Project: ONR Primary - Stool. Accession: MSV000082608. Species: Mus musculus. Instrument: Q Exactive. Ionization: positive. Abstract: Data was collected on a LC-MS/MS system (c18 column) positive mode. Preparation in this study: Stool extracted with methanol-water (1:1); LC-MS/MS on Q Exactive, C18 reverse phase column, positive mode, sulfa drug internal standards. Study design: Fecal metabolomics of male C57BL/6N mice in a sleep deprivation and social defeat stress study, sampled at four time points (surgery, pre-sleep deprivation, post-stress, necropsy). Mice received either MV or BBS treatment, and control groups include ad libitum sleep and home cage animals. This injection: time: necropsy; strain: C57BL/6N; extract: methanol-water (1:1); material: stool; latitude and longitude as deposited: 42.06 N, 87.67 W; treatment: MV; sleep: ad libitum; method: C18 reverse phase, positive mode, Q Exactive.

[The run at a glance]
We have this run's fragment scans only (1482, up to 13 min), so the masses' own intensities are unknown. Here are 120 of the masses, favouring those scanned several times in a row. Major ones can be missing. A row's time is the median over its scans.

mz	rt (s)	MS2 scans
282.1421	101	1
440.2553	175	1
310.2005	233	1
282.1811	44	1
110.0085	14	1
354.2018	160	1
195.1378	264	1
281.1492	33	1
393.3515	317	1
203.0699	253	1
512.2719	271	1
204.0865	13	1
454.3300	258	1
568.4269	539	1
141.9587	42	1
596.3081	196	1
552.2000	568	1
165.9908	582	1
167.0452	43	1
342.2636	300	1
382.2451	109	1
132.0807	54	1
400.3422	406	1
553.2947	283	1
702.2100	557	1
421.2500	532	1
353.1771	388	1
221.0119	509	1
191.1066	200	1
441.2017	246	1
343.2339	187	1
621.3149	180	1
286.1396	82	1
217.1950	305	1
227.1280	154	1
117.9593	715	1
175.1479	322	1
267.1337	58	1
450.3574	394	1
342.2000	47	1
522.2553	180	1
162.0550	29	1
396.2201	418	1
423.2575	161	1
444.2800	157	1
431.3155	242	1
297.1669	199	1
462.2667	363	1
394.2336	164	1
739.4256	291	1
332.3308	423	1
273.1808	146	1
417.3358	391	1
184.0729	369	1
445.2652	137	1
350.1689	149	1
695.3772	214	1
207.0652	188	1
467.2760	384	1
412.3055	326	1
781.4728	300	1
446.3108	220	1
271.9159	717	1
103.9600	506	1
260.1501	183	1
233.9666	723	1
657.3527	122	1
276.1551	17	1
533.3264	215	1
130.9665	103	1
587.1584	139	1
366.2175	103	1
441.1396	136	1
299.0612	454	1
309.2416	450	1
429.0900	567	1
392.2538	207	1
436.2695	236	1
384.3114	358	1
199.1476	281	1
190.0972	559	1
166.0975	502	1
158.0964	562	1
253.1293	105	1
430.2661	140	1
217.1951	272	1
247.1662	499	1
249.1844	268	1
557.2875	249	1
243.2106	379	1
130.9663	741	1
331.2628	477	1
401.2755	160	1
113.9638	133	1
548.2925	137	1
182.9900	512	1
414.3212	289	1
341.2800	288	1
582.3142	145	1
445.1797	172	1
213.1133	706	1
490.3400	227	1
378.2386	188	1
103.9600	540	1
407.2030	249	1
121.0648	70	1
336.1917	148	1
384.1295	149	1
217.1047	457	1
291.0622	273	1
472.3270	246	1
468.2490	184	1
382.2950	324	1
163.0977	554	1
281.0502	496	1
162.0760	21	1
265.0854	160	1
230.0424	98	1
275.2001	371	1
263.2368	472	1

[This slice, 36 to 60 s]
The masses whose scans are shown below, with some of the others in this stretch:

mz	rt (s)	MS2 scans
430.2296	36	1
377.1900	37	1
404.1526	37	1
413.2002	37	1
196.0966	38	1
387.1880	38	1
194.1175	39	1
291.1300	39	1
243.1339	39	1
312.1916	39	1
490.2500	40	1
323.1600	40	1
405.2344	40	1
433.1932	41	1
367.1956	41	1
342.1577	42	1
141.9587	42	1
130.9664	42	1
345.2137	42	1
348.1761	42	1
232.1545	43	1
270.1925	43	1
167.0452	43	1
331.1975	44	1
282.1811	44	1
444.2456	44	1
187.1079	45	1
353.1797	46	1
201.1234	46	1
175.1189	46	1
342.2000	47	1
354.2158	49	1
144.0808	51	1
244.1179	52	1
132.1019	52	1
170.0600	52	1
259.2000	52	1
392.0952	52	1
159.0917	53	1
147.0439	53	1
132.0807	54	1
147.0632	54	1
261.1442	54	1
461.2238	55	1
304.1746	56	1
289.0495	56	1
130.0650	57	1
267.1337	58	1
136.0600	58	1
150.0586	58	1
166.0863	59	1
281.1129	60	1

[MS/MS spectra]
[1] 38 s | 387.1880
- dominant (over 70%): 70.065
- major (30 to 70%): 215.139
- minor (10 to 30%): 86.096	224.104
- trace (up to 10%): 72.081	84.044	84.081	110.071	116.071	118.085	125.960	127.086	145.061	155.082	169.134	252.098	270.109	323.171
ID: Ion C16H27N4O7+, likely [M+H]+ of C16H26N4O7; structure open. Estimated probability 0.99.
Assigned peaks: 70.065 = C4H8N+; 72.081 = C4H10N+; 84.044 = C4H6NO+; 86.096 = C5H12N+; 145.061 = C5H9N2O3+; 215.139 = C10H19N2O3+; 224.104 = C12H16O4+•; 252.098 = C11H14N3O4+
Structure candidates for C16H26N4O7 [M+H]+, most likely first: CC(C)C(NC(=O)C1CCCN1C(=O)CNC(=O)C(N)CC(=O)O)C(=O)O (in silico): 19%; something else: 81%

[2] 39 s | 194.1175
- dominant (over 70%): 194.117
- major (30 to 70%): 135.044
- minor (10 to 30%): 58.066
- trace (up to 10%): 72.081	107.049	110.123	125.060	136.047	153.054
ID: [M]+ of C11H16NO2; a weak lead is (4-carboxyphenyl)methyl-trimethylazanium, C[N+](C)(C)Cc1ccc(C(=O)O)cc1 or something close to it. Estimated probability 0.52.
Assigned peaks: 58.066 = C3H8N+; 135.044 = C8H7O2+; 194.117 = precursor
Structure candidates for C11H16NO2 [M]+, most likely first: (4-carboxyphenyl)methyl-trimethylazanium, C[N+](C)(C)Cc1ccc(C(=O)O)cc1: 50%; (3-carboxyphenyl)methyl-trimethylazanium, C[N+](C)(C)Cc1cccc(C(=O)O)c1: 6%; something else: 44%

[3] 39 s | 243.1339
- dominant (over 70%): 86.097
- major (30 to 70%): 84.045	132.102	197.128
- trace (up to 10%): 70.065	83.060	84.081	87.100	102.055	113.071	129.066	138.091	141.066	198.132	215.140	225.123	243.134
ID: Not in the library, but it fragments like Pyroglutamylvaline (CC(C)C(NC(=O)C1CCC(=O)N1)C(=O)O) offset by +14.0157 = +CH2. Ion C11H19N2O4+, neutral C11H18N2O4. Most simply one more CH2 (methylated form or homolog), position undetermined. The formula is firmer than the structure.
Assigned peaks: 70.065 = C4H8N+; 84.045 = C4H6NO+; 84.081 = C5H10N+; 86.097 = C5H12N+; 129.066 = C5H9N2O2+; 132.102 = C6H14NO2+; 138.091 = C8H12NO+; 197.128 = C10H17N2O2+; 225.123 = C11H17N2O3+; 243.134 = precursor

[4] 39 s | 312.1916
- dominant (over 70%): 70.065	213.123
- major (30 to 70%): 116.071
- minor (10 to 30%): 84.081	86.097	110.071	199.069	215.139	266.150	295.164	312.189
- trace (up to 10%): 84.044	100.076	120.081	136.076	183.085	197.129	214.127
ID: Ion C15H26N3O4+, likely [M+H]+ of C15H25N3O4; structure open. Estimated probability 0.96.
Assigned peaks: 70.065 = C4H8N+; 84.081 = C5H10N+; 86.097 = C5H12N+; 100.076 = C5H10NO+; 110.071 = C5H8N3+; 116.071 = C5H10NO2+; 136.076 = C8H10NO+; 197.129 = C10H17N2O2+; 213.123 = C10H17N2O3+; 215.139 = C10H19N2O3+; 266.150 = C13H20N3O3+; 295.164 = C15H23N2O4+; 312.189 = precursor
Structure candidates for C15H25N3O4 [M+H]+, most likely first: NCCCCC(=O)N1CCCC1C(=O)N1CCCC1C(=O)O (in silico): 16%; Val-pro-pro, CC(C)C(N)C(=O)N1CCCC1C(=O)N1CCCC1C(=O)O: 8%; something else: 76%

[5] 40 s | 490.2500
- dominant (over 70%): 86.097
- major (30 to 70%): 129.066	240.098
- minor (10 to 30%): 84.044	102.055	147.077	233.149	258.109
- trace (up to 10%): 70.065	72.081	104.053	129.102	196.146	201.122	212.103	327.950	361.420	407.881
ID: Ion C20H36N5O9+, likely [M+H]+ of C20H35N5O9; structure open. Estimated probability 0.97.
Assigned peaks: 70.065 = C4H8N+; 72.081 = C4H10N+; 84.044 = C4H6NO+; 86.097 = C5H12N+; 102.055 = C4H8NO2+; 129.066 = C5H9N2O2+; 129.102 = C6H13N2O+; 147.077 = C5H11N2O3+; 201.122 = C9H17N2O3+; 212.103 = C9H14N3O3+; 233.149 = C10H21N2O4+; 240.098 = C10H14N3O4+; 258.109 = C10H16N3O5+

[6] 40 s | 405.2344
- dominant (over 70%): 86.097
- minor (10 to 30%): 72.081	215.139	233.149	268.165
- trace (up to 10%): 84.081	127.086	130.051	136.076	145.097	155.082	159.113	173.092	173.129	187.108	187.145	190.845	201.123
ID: Ion C17H33N4O7+, likely [M+H]+ of C17H32N4O7; structure open. Estimated probability 0.74.
Assigned peaks: 72.081 = C4H10N+; 86.097 = C5H12N+; 159.113 = C7H15N2O2+; 173.092 = C7H13N2O3+; 187.145 = C9H19N2O2+; 215.139 = C10H19N2O3+; 233.149 = C10H21N2O4+; 268.165 = C13H22N3O3+

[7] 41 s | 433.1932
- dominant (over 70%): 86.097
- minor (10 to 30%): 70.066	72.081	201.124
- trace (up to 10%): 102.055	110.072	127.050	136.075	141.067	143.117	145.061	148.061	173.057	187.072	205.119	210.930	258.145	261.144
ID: Ion C17H29N4O9+, likely [M+H]+ of C17H28N4O9; structure open. Estimated probability 0.94. Class: Polypeptides.
Assigned peaks: 70.066 = C4H8N+; 72.081 = C4H10N+; 86.097 = C5H12N+; 102.055 = C4H8NO2+; 127.050 = C5H7N2O2+; 148.061 = C5H10NO4+; 173.057 = C6H9N2O4+; 187.072 = C7H11N2O4+; 201.124 = C9H17N2O3+; 205.119 = C8H17N2O4+; 258.145 = C11H20N3O4+; 261.144 = C11H21N2O5+
Structure candidates for C17H28N4O9 [M+H]+, most likely first: CC(C)CC(NC(=O)C(CC(=O)O)NC(=O)CN)C(=O)NC(CCC(=O)O)C(=O)O (in silico): 19%; something else: 81%

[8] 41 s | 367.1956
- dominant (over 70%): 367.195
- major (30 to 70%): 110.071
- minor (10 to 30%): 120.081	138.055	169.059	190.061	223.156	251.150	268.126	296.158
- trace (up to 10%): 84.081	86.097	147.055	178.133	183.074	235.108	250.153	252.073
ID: Ion C15H28N4NaO5+, likely [M+Na]+ of C15H28N4O5; structure open. This ion alone may not settle the call. Estimated probability 0.91.
Assigned peaks: 84.081 = C5H10N+; 86.097 = C5H12N+; 110.071 = C5H8N3+; 120.081 = C8H10N+; 138.055 = C7H8NO2+; 147.055 = C8H7N2O+; 169.059 = C5H10N2NaO3+; 183.074 = C6H12N2NaO3+; 190.061 = C9H8N3O2+; 223.156 = C11H19N4O+; 235.108 = C12H15N2O3+; 250.153 = C11H21N3NaO2+; 251.150 = C12H19N4O2+; 268.126 = C10H19N3NaO4+; 296.158 = C12H23N3NaO4+; 367.195 = precursor

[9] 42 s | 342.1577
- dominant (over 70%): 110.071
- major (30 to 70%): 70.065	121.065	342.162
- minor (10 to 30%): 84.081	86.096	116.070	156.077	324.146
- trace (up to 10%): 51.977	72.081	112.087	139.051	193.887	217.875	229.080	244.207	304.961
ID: The ion is C17H20N5O3+. Estimated probability 1.00.
Assigned peaks: 70.065 = C4H8N+; 72.081 = C4H10N+; 84.081 = C5H10N+; 86.096 = C5H12N+; 110.071 = C5H8N3+; 112.087 = C5H10N3+; 116.070 = C5H10NO2+; 121.065 = C8H9O+; 156.077 = C6H10N3O2+; 324.146 = C17H18N5O2+

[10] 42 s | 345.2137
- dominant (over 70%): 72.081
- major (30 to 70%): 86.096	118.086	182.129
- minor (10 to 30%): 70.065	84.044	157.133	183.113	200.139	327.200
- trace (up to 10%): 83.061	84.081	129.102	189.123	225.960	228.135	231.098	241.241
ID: Elutes with scan 8, and the two masses fit one molecule, C15H28N4O5, as [M+Na]+ there and [M+H]+ here. [M+H]+ of C15H28N4O5; a weak lead is Gln-Val-Val, CC(C)C(NC(=O)C(NC(=O)C(N)CCC(N)=O)C(C)C)C(=O)O or something close to it. Estimated probability 0.51.
Assigned peaks: 70.065 = C4H8N+; 72.081 = C4H10N+; 83.061 = C4H7N2+; 84.044 = C4H6NO+; 84.081 = C5H10N+; 86.096 = C5H12N+; 118.086 = C5H12NO2+; 129.102 = C6H13N2O+; 157.133 = C8H17N2O+; 182.129 = C9H16N3O+; 183.113 = C9H15N2O2+; 189.123 = C8H17N2O3+; 200.139 = C9H18N3O2+; 228.135 = C10H18N3O3+; 231.098 = C9H15N2O5+
Structure candidates for C15H28N4O5 [M+H]+, most likely first: Gln-Val-Val, CC(C)C(NC(=O)C(NC(=O)C(N)CCC(N)=O)C(C)C)C(=O)O: 39%; something else: 61%

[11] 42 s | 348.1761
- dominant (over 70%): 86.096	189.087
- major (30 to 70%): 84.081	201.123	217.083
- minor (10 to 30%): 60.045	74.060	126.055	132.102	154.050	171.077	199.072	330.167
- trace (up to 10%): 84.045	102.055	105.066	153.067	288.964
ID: Ion C14H26N3O7+, likely [M+H]+ of C14H25N3O7; structure open. Estimated probability 0.93.
Assigned peaks: 60.045 = C2H6NO+; 74.060 = C3H8NO+; 84.045 = C4H6NO+; 84.081 = C5H10N+; 86.096 = C5H12N+; 102.055 = C4H8NO2+; 105.066 = C3H9N2O2+; 126.055 = C6H8NO2+; 132.102 = C6H14NO2+; 153.067 = C7H9N2O2+; 154.050 = C7H8NO3+; 171.077 = C7H11N2O3+; 189.087 = C7H13N2O4+; 199.072 = C8H11N2O4+; 201.123 = C9H17N2O3+

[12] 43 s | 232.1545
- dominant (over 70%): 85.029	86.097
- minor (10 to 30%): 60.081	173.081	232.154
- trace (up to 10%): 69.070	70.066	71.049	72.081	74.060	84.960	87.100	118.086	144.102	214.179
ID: [M+H]+ of CAR 4:0, C11H21NO4 (rule-based lipid annotation). The spectrum gives chain length, not branching or attachment site.
Assigned peaks: 60.081 = C3H10N+; 69.070 = C5H9+; 74.060 = C3H8NO+; 85.029 = C4H5O2+; 86.097 = C5H12N+; 173.081 = C8H13O4+; 232.154 = precursor

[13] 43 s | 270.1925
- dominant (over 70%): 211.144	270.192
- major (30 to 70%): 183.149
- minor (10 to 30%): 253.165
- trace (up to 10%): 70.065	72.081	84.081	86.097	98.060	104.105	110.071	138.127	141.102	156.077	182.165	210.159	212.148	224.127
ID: Ion C12H24N5O2+, likely [M+H]+ of C12H23N5O2; structure open. Estimated probability 0.96. Class: Carboxylic acids and derivatives.
Assigned peaks: 70.065 = C4H8N+; 72.081 = C4H10N+; 86.097 = C5H12N+; 156.077 = C6H10N3O2+; 183.149 = C10H19N2O+; 211.144 = C11H19N2O2+; 253.165 = C12H21N4O2+; 270.192 = precursor
Structure candidates for C12H23N5O2 [M+H]+, most likely first: cyclo(L-Leu-Arg), CC(C)CC1NC(=O)C(CCCNC(=N)N)NC1=O: 44%; CCC(C)C1NC(=O)C(CCCNC(=N)N)NC1=O (in silico): 7%; something else: 49%

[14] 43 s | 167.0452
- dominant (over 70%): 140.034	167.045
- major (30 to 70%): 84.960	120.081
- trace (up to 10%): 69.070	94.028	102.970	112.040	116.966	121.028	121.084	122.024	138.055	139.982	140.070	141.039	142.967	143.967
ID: Ion C7H7N2O3+, likely [M+H]+ of C7H6N2O3; structure open. Estimated probability 0.97. Class: Pyridines and derivatives.
Assigned peaks: 140.034 = C6H6NO3+; 167.045 = precursor

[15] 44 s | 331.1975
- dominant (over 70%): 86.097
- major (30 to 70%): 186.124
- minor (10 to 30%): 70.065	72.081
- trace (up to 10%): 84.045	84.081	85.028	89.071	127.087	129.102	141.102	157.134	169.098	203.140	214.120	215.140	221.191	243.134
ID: Ion C14H27N4O5+, likely [M+H]+ of C14H26N4O5; structure open. Estimated probability 0.94.
Assigned peaks: 70.065 = C4H8N+; 72.081 = C4H10N+; 84.045 = C4H6NO+; 84.081 = C5H10N+; 86.097 = C5H12N+; 89.071 = C3H9N2O+; 127.087 = C6H11N2O+; 129.102 = C6H13N2O+; 141.102 = C7H13N2O+; 169.098 = C8H13N2O2+; 186.124 = C8H16N3O2+; 215.140 = C10H19N2O3+

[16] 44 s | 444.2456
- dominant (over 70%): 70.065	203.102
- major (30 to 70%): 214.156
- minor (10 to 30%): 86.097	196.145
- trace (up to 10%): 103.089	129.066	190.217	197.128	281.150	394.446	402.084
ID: Ion C19H34N5O7+, likely [M+H]+ of C19H33N5O7; structure open. Estimated probability 0.96.
Assigned peaks: 70.065 = C4H8N+; 86.097 = C5H12N+; 129.066 = C5H9N2O2+; 196.145 = C10H18N3O+; 197.128 = C10H17N2O2+; 203.102 = C8H15N2O4+; 214.156 = C10H20N3O2+; 281.150 = C14H21N2O4+

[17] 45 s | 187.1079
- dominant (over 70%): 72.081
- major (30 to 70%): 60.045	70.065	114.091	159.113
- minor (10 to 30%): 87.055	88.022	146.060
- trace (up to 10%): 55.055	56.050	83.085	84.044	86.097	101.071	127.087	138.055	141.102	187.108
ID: The ion is C8H15N2O3+. Estimated probability 0.98.
Assigned peaks: 55.055 = C4H7+; 56.050 = C3H6N+; 60.045 = C2H6NO+; 70.065 = C4H8N+; 72.081 = C4H10N+; 83.085 = C6H11+; 84.044 = C4H6NO+; 86.097 = C5H12N+; 87.055 = C3H7N2O+; 101.071 = C4H9N2O+; 114.091 = C6H12NO+; 127.087 = C6H11N2O+; 138.055 = C7H8NO2+; 141.102 = C7H13N2O+; 159.113 = C7H15N2O2+; 187.108 = precursor
Structure candidates for C8H14N2O3 [M+H]+, most likely first: 3-(hydroxymethyl)-6-propan-2-ylpiperazine-2,5-dione, CC(C)C1NC(=O)C(CO)NC1=O: 21%; something else: 79%

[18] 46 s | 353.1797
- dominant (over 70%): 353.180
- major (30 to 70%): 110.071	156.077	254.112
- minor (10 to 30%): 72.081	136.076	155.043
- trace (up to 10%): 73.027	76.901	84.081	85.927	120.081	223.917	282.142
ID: Comes out with scan 15, and the two masses fit one molecule, C14H26N4O5, as [M+H]+ there and [M+Na]+ here. That would make the ion C14H26N4NaO5+.
Assigned peaks: 72.081 = C4H10N+; 84.081 = C5H10N+; 110.071 = C5H8N3+; 120.081 = C8H10N+; 136.076 = C8H10NO+; 155.043 = C4H8N2NaO3+; 156.077 = C6H10N3O2+; 254.112 = C9H17N3NaO4+; 282.142 = C11H21N3NaO4+; 353.180 = precursor

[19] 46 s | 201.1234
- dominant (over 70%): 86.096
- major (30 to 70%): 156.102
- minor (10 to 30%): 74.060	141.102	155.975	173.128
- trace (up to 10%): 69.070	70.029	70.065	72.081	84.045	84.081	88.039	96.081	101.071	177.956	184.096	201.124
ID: The ion is C9H17N2O3+. Estimated probability 0.98.
Assigned peaks: 69.070 = C5H9+; 70.029 = C3H4NO+; 70.065 = C4H8N+; 72.081 = C4H10N+; 74.060 = C3H8NO+; 84.045 = C4H6NO+; 84.081 = C5H10N+; 86.096 = C5H12N+; 88.039 = C3H6NO2+; 96.081 = C6H10N+; 101.071 = C4H9N2O+; 141.102 = C7H13N2O+; 156.102 = C8H14NO2+; 173.128 = C8H17N2O2+; 184.096 = C9H14NO3+; 201.124 = precursor

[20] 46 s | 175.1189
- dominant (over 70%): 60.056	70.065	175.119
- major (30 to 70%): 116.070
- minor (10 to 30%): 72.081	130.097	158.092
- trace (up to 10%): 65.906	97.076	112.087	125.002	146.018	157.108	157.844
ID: Neutral formula C6H14N4O2 ([M+H]+); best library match Arginine, SMILES N=C(N)NCCCC(N)C(=O)O.
Assigned peaks: 70.065 = C4H8N+; 72.081 = C4H10N+; 112.087 = C5H10N3+; 116.070 = C5H10NO2+; 130.097 = C5H12N3O+; 157.108 = C6H13N4O+; 158.092 = C6H12N3O2+; 175.119 = precursor

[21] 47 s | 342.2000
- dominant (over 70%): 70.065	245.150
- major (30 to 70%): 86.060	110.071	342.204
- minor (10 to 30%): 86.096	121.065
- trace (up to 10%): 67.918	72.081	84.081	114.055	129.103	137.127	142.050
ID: Ion C16H28N3O5+, likely [M+H]+ of C16H27N3O5; structure open. Estimated probability 0.97.
Assigned peaks: 70.065 = C4H8N+; 72.081 = C4H10N+; 84.081 = C5H10N+; 86.060 = C4H8NO+; 86.096 = C5H12N+; 110.071 = C5H8N3+; 114.055 = C5H8NO2+; 121.065 = C8H9O+; 129.103 = C6H13N2O+; 142.050 = C6H8NO3+; 245.150 = C11H21N2O4+; 342.204 = precursor
Structure candidates for C16H27N3O5 [M+H]+, most likely first: CCC(C)C(NC(=O)C1CC(O)CN1C(=O)C1CCCN1)C(=O)O (in silico): 9%; CC(C)CC(NC(=O)C1CC(O)CN1C(=O)C1CCCN1)C(=O)O (in silico): 5%; something else: 86%

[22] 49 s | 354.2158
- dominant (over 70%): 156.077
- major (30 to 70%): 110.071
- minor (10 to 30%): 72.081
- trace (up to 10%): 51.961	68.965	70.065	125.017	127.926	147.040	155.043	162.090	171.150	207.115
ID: Fragments with one fitting formula: 171.150 C9H19N2O+, 156.077 C6H10N3O2+, 110.071 C5H8N3+, 72.081 C4H10N+, 70.065 C4H8N+. No formula scored well. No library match.

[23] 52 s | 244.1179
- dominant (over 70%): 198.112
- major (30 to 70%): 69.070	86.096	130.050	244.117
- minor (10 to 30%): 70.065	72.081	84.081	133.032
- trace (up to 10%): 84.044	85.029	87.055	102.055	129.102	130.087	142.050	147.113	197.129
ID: The ion is C11H18NO5+. Estimated probability 1.00.
Assigned peaks: 69.070 = C5H9+; 70.065 = C4H8N+; 72.081 = C4H10N+; 84.044 = C4H6NO+; 84.081 = C5H10N+; 85.029 = C4H5O2+; 86.096 = C5H12N+; 102.055 = C4H8NO2+; 130.050 = C5H8NO3+; 198.112 = C10H16NO3+; 244.117 = precursor

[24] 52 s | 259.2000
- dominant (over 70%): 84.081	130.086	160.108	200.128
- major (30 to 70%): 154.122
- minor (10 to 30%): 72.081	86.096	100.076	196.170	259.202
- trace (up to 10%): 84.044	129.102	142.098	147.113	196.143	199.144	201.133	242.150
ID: Ion C13H27N2O3+, likely [M+H]+ of C13H26N2O3; structure open. Estimated probability 0.71.
Assigned peaks: 72.081 = C4H10N+; 84.044 = C4H6NO+; 84.081 = C5H10N+; 86.096 = C5H12N+; 100.076 = C5H10NO+; 129.102 = C6H13N2O+; 130.086 = C6H12NO2+; 147.113 = C6H15N2O2+; 154.122 = C9H16NO+; 196.170 = C12H22NO+; 199.144 = C10H19N2O2+; 200.128 = C10H18NO3+; 259.202 = precursor

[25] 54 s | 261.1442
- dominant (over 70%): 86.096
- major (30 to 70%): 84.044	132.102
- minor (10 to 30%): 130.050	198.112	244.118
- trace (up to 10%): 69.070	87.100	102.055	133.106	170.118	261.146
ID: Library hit: gamma-Glutamylleucine; C11H20N2O5; [M+H]+; CC(C)CC(N=C(O)CCC(N)C(=O)O)C(=O)O. Stereochemistry is not determined.
Assigned peaks: 84.044 = C4H6NO+; 86.096 = C5H12N+; 102.055 = C4H8NO2+; 130.050 = C5H8NO3+; 132.102 = C6H14NO2+; 170.118 = C9H16NO2+; 198.112 = C10H16NO3+; 244.118 = C11H18NO5+; 261.146 = precursor

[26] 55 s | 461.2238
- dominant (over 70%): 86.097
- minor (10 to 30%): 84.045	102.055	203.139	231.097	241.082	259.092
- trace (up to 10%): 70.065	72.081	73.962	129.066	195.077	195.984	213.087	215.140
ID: Ion C19H33N4O9+, likely [M+H]+ of C19H32N4O9; structure open. Estimated probability 0.91.
Assigned peaks: 84.045 = C4H6NO+; 86.097 = C5H12N+; 102.055 = C4H8NO2+; 195.077 = C9H11N2O3+; 203.139 = C9H19N2O3+; 213.087 = C9H13N2O4+; 231.097 = C9H15N2O5+; 241.082 = C10H13N2O5+; 259.092 = C10H15N2O6+

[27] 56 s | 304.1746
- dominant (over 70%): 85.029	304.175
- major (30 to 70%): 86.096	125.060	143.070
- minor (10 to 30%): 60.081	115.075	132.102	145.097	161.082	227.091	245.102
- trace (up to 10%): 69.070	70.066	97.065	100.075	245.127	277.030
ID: acylcarnitine; CAR 7:1;O2; C14H25NO6; [M+H]+. The places of the oxygens and of any double bond are not determined.
Assigned peaks: 60.081 = C3H10N+; 69.070 = C5H9+; 70.066 = C4H8N+; 85.029 = C4H5O2+; 86.096 = C5H12N+; 97.065 = C6H9O+; 100.075 = C5H10NO+; 115.075 = C6H11O2+; 125.060 = C7H9O2+; 132.102 = C6H14NO2+; 143.070 = C7H11O3+; 161.082 = C7H13O4+; 227.091 = C11H15O5+; 245.102 = C11H17O6+; 304.175 = precursor

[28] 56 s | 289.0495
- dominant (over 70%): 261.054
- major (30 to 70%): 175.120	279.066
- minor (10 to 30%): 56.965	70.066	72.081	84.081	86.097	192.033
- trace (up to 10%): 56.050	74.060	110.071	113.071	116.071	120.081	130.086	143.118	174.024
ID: Neutral losses: CO to 261.054. Fragments with one fitting formula: 130.086 C6H12NO2+, 120.081 C8H10N+, 116.071 C5H10NO2+, 113.071 C5H9N2O+, 86.097 C5H12N+, 84.081 C5H10N+, 74.060 C3H8NO+, 72.081 C4H10N+, 70.066 C4H8N+, 56.050 C3H6N+. No formula scored well. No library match.

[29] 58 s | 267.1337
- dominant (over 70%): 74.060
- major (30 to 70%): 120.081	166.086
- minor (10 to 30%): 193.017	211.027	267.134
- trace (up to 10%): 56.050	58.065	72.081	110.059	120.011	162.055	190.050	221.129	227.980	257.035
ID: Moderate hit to H-Thr-Phe-OH, CC(O)C(N)C(=O)NC(Cc1ccccc1)C(=O)O; C13H18N2O4 as [M+H]+. The formula is firmer than the structure.
Assigned peaks: 56.050 = C3H6N+; 58.065 = C3H8N+; 72.081 = C4H10N+; 74.060 = C3H8NO+; 120.081 = C8H10N+; 166.086 = C9H12NO2+; 221.129 = C12H17N2O2+; 267.134 = precursor

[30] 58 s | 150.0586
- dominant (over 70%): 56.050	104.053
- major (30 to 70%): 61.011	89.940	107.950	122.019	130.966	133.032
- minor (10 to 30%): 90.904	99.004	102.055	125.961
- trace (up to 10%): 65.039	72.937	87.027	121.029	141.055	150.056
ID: Likely Methionine, CSCCC(N)C(=O)O (C5H11NO2S, [M+H]+). Estimated probability 0.89.
Assigned peaks: 56.050 = C3H6N+; 61.011 = C2H5S+; 65.039 = C5H5+; 87.027 = C4H7S+; 102.055 = C4H8NO2+; 104.053 = C4H10NS+; 133.032 = C5H9O2S+
Structure candidates for C5H11NO2S [M+H]+, most likely first: Methionine, CSCCC(N)C(=O)O: 89%; something else: 11%

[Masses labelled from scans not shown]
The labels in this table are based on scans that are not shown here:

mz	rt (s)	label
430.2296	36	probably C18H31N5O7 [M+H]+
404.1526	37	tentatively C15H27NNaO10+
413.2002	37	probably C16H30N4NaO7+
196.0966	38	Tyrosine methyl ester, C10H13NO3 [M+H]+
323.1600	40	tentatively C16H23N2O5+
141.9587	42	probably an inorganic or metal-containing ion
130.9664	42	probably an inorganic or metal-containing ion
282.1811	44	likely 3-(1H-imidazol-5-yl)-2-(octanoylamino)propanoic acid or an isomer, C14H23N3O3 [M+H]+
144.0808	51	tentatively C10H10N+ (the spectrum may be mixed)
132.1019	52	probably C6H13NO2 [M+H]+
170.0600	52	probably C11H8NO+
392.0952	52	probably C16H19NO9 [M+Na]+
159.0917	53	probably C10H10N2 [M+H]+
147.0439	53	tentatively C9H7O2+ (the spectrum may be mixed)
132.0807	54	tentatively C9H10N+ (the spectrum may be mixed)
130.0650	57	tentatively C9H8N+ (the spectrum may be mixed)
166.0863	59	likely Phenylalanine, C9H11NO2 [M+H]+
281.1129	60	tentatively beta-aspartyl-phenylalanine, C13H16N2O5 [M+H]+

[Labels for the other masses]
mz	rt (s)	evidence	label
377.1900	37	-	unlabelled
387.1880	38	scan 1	probably C16H26N4O7 [M+H]+
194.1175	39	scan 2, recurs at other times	tentatively (4-carboxyphenyl)methyl-trimethylazanium or an isomer, C11H16NO2 [M]+, usually a lab contaminant (perhaps background, or a peak's tail)
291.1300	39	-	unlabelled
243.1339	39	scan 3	C11H19N2O4+
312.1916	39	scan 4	probably C15H25N3O4 [M+H]+
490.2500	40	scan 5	probably C20H35N5O9 [M+H]+
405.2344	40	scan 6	probably C17H32N4O7 [M+H]+
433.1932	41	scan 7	probably C17H28N4O9 [M+H]+
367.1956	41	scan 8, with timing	probably [M+Na]+ of the molecule that gives 345.2137 (tentatively Gln-Val-Val or an isomer)
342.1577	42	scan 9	C17H20N5O3+
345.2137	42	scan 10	tentatively Gln-Val-Val or an isomer, C15H28N4O5 [M+H]+
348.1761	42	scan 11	probably C14H25N3O7 [M+H]+
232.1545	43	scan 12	CAR 4:0, C11H21NO4 [M+H]+
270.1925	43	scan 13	probably C12H23N5O2 [M+H]+
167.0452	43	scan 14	probably C7H6N2O3 [M+H]+
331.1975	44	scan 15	probably C14H26N4O5 [M+H]+
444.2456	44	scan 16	probably C19H33N5O7 [M+H]+
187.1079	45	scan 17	C8H15N2O3+
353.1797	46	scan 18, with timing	probably [M+Na]+ of the molecule that gives 331.1975 (C14H26N4O5)
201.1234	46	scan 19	C9H17N2O3+
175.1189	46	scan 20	putatively Arginine, C6H14N4O2 [M+H]+
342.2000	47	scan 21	probably C16H27N3O5 [M+H]+
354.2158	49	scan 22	unlabelled
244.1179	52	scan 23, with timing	probably [M+H-NH3]+ of the molecule that gives 261.1442 (putatively gamma-Glutamylleucine or an isomer)
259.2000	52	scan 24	probably C13H26N2O3 [M+H]+
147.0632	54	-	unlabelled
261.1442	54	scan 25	putatively gamma-Glutamylleucine or an isomer, C11H20N2O5 [M+H]+
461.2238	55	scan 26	probably C19H32N4O9 [M+H]+
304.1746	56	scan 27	CAR 7:1;O2, C14H25NO6 [M+H]+
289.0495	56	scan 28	unlabelled
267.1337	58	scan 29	tentatively H-Thr-Phe-OH or an isomer, C13H18N2O4 [M+H]+
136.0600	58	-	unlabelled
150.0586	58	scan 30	likely Methionine, C5H11NO2S [M+H]+

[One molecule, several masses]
- At 42 s, 2 masses probably come from one molecule, tentatively Gln-Val-Val or an isomer (C15H28N4O5): 345.2137 [M+H]+ and 367.1956 [M+Na]+.
- At 44 s, 2 masses probably come from one molecule, C14H26N4O5: 331.1975 [M+H]+ and 353.1797 [M+Na]+.
- At 54 s, 2 masses probably come from one molecule, putatively gamma-Glutamylleucine or an isomer (C11H20N2O5): 261.1442 [M+H]+ and 244.1179 [M+H-NH3]+.